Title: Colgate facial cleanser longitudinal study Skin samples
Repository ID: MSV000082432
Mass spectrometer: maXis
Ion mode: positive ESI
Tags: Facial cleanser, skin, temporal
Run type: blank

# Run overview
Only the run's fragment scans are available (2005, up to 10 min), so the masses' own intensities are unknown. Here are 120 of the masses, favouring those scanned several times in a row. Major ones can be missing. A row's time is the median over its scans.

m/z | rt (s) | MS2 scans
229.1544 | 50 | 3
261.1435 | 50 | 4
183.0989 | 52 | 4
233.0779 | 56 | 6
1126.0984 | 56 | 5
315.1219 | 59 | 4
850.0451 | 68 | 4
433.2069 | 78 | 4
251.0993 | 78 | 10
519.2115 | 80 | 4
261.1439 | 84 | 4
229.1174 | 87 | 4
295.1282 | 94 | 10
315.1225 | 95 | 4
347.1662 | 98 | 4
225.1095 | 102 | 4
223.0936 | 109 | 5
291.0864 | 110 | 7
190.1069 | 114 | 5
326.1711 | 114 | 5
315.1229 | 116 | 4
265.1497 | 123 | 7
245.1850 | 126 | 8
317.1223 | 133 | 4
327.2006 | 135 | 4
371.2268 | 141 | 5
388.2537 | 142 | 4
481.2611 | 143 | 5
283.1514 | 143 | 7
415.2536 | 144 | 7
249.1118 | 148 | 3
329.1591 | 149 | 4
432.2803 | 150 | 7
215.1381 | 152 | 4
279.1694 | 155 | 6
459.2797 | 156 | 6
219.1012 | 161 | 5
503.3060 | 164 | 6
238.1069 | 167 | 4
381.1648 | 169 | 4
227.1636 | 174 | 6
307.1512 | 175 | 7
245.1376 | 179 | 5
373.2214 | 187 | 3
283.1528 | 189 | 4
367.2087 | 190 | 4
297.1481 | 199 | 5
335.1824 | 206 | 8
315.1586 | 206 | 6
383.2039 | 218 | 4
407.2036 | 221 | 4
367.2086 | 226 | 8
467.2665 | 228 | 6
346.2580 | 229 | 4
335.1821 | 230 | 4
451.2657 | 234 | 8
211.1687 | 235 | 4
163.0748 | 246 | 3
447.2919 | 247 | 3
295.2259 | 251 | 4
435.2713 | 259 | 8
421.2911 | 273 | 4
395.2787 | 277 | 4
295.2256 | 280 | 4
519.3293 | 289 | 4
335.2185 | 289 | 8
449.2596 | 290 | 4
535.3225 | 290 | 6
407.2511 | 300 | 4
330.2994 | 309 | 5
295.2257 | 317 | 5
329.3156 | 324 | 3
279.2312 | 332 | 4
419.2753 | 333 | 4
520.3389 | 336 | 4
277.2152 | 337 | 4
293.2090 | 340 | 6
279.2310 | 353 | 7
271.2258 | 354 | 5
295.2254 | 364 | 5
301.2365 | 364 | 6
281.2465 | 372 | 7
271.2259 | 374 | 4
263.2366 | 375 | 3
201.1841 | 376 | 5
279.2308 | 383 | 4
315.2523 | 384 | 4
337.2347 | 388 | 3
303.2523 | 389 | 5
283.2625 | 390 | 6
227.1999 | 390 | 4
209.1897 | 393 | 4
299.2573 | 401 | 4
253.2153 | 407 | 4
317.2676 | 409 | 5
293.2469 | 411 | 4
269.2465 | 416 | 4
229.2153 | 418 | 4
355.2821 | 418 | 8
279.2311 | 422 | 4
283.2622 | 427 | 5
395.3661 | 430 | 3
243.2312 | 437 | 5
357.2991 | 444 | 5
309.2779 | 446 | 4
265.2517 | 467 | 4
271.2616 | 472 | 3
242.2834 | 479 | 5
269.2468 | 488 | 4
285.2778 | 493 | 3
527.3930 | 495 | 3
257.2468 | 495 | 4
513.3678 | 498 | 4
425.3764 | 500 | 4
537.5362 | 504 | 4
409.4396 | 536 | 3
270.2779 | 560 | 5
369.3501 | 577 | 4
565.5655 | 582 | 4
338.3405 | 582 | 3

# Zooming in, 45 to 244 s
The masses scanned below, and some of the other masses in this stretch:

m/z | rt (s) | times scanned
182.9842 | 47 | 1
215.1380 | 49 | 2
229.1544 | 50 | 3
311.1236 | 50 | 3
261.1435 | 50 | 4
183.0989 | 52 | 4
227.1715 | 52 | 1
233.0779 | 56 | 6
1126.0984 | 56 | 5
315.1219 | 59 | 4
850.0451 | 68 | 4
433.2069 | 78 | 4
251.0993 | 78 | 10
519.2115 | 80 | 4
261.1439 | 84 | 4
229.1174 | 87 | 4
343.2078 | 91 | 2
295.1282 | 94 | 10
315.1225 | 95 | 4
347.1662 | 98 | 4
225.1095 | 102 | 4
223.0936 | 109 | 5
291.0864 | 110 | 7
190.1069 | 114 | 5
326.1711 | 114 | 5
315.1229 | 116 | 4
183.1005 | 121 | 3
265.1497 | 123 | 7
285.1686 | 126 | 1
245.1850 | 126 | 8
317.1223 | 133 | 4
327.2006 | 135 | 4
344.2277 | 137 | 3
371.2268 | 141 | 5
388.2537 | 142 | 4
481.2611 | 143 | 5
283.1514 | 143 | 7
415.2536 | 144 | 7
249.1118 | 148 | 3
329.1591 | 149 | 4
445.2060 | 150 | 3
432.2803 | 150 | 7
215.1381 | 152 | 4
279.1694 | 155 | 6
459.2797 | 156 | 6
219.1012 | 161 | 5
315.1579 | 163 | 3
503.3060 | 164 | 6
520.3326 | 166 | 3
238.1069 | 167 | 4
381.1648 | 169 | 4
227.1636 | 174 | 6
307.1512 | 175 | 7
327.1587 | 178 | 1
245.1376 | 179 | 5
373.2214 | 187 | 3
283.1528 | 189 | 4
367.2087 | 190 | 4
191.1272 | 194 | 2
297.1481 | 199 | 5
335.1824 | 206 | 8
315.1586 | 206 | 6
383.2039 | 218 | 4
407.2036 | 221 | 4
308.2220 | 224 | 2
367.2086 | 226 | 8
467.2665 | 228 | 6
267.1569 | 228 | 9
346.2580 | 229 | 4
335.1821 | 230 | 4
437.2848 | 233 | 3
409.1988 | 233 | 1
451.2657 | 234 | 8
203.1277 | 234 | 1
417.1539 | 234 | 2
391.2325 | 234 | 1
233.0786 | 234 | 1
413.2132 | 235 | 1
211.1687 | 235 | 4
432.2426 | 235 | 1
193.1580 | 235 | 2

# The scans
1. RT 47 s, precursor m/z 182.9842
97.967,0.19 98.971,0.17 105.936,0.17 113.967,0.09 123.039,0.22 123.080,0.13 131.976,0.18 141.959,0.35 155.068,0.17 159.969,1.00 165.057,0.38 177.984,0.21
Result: Reads as inorganic or metal-containing ion.

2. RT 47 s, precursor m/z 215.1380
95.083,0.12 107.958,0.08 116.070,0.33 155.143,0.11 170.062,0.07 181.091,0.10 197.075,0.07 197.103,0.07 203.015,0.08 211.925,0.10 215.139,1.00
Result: Best ion formula, uncertain: C10H19N2O3+. This scan alone may not settle the call.

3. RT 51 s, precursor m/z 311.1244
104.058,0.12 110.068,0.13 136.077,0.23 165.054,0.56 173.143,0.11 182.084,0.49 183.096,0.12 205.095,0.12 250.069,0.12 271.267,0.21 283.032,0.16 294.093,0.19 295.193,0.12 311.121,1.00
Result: Likely Glutamyltyrosine, NC(CCC(=O)NC(Cc1ccc(O)cc1)C(=O)O)C(=O)O or a close isomer (C14H18N2O6, [M+H]+).

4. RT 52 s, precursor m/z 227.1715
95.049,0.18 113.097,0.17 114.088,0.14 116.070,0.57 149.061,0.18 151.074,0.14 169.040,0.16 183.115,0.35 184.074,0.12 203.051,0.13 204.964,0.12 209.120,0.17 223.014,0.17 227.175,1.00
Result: Unknown.

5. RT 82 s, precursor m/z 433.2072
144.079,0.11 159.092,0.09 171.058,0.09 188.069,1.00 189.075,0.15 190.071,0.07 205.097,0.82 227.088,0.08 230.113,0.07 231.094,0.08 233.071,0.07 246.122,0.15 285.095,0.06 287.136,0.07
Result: C21H29N4O6+; most likely C21H28N4O6 as [M+H]+. No structure assigned.
Peak formulas, by exact mass:
- 159.092 = C10H11N2+
- 205.097 = C11H13N2O2+
- 230.113 = C9H16N3O4+
- 233.071 = C15H9N2O+
- 246.122 = C13H16N3O2+

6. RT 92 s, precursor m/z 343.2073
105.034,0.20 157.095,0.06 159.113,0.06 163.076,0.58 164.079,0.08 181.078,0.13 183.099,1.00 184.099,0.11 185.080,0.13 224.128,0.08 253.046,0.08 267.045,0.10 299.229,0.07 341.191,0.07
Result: The ion is C16H32NaO6+.
Peak formulas, by exact mass:
- 105.034 = C7H5O+
- 163.076 = C10H11O2+
- 183.099 = C8H16NaO3+
- 185.080 = C9H13O4+

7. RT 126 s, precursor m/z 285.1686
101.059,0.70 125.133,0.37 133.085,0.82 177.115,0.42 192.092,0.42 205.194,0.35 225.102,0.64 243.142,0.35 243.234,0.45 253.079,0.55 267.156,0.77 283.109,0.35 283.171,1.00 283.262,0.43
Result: Low-mass fragments fit 125.133 C9H17+.

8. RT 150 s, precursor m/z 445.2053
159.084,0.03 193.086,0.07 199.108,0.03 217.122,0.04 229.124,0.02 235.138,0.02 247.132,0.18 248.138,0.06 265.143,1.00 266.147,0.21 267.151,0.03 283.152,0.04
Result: C21H32O10, [M+H]+: CC(C=CC1(O)C2(C)COC1(C)CC(OC1OC(CO)C(O)C(O)C1O)C2)=CC(=O)O or an isomer (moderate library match). Class: Prenol lipids.
Peak formulas, by exact mass:
- 193.086 = C11H13O3+
- 217.122 = C14H17O2+
- 247.132 = C15H19O3+
- 265.143 = C15H21O4+

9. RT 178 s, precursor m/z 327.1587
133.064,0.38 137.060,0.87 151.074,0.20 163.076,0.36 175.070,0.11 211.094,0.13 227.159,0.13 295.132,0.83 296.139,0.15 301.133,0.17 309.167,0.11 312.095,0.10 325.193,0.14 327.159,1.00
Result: The ion is C20H23O4+.
Peak formulas, by exact mass:
- 133.064 = C9H9O+
- 137.060 = C8H9O2+
- 163.076 = C10H11O2+
- 295.132 = C19H19O3+
- 296.139 = C19H20O3+•
- 327.159 = precursor

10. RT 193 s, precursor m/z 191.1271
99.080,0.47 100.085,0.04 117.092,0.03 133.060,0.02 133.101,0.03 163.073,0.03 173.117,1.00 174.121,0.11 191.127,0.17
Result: C9H19O4+; most likely C9H18O4 as [M+H]+. No structure assigned. Likely class: Glycerolipids.
Peak formulas, by exact mass:
- 99.080 = C6H11O+
- 173.117 = C9H17O3+
- 191.127 = precursor
Candidates for C9H18O4 [M+H]+, with the chance of each:
- [(2R)-2,3-dihydroxypropyl] hexanoate, CCCCCC(=O)OCC(O)CO: 48%
- other: 52%

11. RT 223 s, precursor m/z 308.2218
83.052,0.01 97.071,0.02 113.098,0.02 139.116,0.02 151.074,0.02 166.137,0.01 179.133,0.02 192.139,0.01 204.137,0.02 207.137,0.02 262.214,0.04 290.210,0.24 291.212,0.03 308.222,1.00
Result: C18H30NO3+; most likely C18H29NO3 as [M+H]+. No structure assigned.
Peak formulas, by exact mass:
- 151.074 = C9H11O2+
- 192.139 = C12H18NO+
- 204.137 = C13H18NO+
- 207.137 = C13H19O2+
- 290.210 = C18H28NO2+
- 308.222 = precursor
Candidates for C18H29NO3 [M+H]+, with the chance of each:
- O=C(O)CC1(CN2CC3(CCCCC3)CC2=O)CCCCC1: 38%
- other: 62%

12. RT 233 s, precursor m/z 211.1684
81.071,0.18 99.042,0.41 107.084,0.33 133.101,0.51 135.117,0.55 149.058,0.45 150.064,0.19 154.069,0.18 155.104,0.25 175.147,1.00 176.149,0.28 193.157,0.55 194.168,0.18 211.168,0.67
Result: Best ion formula, uncertain: C13H23O2+.

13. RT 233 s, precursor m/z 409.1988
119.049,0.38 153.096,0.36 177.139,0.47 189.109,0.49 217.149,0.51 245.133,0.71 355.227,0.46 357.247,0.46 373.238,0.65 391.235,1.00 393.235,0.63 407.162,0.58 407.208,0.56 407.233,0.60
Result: Best ion formula, uncertain: C23H30NaO5+. This scan alone may not settle the call. Much of the strong signal is not assigned to this ion.

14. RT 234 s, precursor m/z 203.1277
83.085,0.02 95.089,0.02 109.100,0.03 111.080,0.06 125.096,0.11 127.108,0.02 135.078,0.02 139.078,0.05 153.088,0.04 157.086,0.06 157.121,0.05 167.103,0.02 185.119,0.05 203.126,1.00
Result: The ion is C10H19O4+. This scan alone may not settle the call.

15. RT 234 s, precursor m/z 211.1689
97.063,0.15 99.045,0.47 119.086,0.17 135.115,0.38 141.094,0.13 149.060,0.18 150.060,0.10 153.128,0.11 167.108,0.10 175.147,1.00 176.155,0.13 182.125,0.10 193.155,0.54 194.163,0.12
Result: C13H23O2+; most likely C13H22O2 as [M+H]+. No structure assigned.

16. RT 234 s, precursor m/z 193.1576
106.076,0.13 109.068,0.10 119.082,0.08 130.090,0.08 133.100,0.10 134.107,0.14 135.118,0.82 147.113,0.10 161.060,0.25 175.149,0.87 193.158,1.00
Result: The ion is C13H21O+. This scan alone may not settle the call.

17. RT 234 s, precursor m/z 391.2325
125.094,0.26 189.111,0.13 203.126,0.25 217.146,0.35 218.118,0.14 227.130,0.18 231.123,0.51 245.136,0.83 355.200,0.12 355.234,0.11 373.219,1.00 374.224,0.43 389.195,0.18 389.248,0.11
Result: Best ion formula, uncertain: C19H35O8+.
Peak formulas, by exact mass:
- 189.111 = C9H17O4+
- 203.126 = C10H19O4+
- 231.123 = C11H19O5+
- 245.136 = C12H21O5+
- 373.219 = C19H33O7+

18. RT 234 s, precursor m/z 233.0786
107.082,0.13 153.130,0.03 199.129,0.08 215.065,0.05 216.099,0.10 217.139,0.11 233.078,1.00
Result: The ion is C11H14NaO4+. This scan alone may not settle the call.

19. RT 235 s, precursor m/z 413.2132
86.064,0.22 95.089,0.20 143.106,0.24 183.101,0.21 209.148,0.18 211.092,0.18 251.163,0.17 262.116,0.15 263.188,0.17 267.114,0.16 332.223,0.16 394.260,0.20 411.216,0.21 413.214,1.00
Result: The ion is C19H34NaO8+. This ion alone may not settle the call.

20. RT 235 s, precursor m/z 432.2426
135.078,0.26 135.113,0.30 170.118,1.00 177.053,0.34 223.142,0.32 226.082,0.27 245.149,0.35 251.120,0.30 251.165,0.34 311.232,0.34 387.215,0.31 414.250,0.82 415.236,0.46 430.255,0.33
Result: Low-mass fragments fit 170.118 C9H16NO2+.

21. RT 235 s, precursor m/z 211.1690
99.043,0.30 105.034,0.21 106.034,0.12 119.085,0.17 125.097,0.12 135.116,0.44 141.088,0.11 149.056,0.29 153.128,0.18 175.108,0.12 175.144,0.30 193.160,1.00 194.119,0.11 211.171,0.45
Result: Best ion formula, uncertain: C13H23O2+.

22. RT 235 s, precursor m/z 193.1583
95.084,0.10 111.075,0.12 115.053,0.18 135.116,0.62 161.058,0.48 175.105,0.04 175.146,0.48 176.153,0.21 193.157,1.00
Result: The ion is C13H21O+. This scan alone may not settle the call.

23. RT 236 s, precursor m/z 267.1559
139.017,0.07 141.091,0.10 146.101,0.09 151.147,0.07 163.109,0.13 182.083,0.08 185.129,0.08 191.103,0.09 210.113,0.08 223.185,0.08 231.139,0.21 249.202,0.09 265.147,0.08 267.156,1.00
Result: Best ion formula, uncertain: C13H24NaO4+. This scan alone may not settle the call.

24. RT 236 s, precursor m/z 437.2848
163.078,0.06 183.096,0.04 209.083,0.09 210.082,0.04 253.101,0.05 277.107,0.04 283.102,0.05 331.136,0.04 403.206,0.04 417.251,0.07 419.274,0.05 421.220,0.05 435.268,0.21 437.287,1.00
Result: Neutral losses: H2O to 419.274.

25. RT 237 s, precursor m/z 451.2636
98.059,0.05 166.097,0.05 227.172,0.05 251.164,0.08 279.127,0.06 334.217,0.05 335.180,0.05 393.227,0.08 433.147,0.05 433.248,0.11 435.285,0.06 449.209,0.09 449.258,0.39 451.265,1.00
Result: Low-mass fragments fit 166.097 C8H12N3O+.

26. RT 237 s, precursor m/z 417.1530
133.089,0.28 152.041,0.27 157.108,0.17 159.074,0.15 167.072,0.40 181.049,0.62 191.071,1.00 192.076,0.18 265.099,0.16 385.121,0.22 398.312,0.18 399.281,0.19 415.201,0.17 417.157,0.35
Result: Not annotated.

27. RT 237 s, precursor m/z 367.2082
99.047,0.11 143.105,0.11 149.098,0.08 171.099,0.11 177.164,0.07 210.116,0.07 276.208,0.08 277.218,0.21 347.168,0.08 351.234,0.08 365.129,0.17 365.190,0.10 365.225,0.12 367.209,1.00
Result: Best ion formula, uncertain: C20H31O6+. This scan alone may not settle the call.

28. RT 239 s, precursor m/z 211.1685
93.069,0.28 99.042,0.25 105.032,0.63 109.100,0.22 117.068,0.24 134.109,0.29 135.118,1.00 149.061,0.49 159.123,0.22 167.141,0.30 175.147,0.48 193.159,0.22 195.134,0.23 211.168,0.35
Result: The ion is C13H23O2+.

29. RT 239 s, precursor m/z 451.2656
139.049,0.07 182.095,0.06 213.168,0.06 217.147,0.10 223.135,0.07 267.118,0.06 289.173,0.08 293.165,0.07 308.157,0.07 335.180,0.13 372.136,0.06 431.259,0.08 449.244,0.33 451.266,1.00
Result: Neutral losses: HF to 431.259. Low-mass fragments fit 139.049 C6H7N2O2+.

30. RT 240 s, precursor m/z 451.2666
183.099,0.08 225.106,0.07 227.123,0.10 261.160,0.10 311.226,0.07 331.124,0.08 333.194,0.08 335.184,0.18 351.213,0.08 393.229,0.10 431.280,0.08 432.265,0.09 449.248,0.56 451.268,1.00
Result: Unassigned.

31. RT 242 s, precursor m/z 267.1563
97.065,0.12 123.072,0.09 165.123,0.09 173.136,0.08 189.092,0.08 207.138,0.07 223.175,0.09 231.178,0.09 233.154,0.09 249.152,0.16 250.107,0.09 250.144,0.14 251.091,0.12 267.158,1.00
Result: Low-mass fragments fit 165.123 C6H17N2O3+.

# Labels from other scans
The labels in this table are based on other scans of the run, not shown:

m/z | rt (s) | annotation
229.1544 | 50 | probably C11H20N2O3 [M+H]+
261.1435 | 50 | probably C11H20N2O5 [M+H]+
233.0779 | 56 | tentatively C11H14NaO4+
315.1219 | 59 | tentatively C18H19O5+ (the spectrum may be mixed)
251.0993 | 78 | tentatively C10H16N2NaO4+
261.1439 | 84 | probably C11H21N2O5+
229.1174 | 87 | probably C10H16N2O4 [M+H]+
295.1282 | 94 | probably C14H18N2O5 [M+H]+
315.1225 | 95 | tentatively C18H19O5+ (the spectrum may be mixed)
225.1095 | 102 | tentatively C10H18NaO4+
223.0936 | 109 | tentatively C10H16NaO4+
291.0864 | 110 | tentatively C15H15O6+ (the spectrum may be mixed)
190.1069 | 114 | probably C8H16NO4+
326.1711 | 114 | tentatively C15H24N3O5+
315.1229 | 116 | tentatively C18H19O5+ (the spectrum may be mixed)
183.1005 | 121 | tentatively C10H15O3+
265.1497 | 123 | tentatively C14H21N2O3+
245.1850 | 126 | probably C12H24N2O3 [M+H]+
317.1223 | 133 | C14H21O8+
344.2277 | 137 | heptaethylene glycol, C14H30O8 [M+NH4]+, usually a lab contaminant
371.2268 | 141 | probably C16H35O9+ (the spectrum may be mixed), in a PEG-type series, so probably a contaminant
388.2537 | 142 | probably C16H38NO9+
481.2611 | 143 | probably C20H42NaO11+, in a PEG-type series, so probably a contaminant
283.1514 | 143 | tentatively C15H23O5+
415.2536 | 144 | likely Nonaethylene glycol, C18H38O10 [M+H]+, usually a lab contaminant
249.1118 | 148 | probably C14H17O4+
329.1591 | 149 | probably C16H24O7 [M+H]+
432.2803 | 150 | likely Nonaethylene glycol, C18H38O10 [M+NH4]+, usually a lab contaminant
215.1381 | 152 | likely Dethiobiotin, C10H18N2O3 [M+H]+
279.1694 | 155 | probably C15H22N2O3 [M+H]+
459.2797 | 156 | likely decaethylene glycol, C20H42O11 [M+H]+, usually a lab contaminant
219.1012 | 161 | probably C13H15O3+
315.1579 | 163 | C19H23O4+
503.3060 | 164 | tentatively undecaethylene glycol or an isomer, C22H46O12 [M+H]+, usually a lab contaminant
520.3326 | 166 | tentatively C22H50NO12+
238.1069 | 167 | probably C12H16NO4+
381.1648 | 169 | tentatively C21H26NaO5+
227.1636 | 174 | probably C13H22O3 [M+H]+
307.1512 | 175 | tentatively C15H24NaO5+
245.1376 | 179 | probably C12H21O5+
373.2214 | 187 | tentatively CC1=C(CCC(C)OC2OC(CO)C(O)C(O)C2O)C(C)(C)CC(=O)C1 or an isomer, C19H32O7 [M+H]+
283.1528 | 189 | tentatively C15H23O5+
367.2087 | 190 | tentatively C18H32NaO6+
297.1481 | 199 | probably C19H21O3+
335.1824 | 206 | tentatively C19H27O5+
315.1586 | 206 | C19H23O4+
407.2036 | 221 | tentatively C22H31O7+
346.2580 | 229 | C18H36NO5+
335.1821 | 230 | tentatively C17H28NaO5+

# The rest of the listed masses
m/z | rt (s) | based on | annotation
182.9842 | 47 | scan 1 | probably an inorganic or metal-containing ion
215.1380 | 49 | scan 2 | tentatively C10H19N2O3+
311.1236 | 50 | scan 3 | likely Glutamyltyrosine or an isomer, C14H18N2O6 [M+H]+
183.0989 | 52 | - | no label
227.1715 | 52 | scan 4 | no label
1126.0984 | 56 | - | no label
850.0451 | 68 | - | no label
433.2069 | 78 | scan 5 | probably C21H28N4O6 [M+H]+
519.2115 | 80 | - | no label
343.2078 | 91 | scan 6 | C16H32NaO6+
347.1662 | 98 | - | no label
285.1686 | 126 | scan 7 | no label
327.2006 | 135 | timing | probably [M+H]+ of the molecule that gives 344.2277 (heptaethylene glycol), usually a lab contaminant
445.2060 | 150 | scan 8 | tentatively CC(C=CC1(O)C2(C)COC1(C)CC(OC1OC(CO)C(O)C(O)C1O)C2)=CC(=O)O or an isomer, C21H32O10 [M+H]+
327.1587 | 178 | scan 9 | C20H23O4+
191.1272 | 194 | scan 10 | probably C9H18O4 [M+H]+
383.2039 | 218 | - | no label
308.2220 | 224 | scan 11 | probably C18H29NO3 [M+H]+
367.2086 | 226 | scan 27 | tentatively C20H31O6+
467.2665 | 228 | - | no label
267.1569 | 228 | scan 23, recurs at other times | tentatively C13H24NaO4+ (perhaps background, or a peak's tail)
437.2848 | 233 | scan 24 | no label
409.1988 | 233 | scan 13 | tentatively C23H30NaO5+ (the spectrum may be mixed)
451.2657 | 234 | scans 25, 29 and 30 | no label
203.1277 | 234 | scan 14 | probably C10H19O4+
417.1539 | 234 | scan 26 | no label
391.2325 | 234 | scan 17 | tentatively C19H35O8+
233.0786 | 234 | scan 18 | probably C11H14NaO4+
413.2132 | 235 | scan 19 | probably C19H34NaO8+
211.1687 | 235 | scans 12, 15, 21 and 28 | probably C13H22O2 [M+H]+
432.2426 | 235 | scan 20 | no label
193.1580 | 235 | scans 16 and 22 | probably C13H21O+

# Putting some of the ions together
- At 137 s, 2 masses probably come from one molecule, heptaethylene glycol (C14H30O8), usually a lab contaminant: 344.2277 [M+NH4]+ and 327.2006 [M+H]+.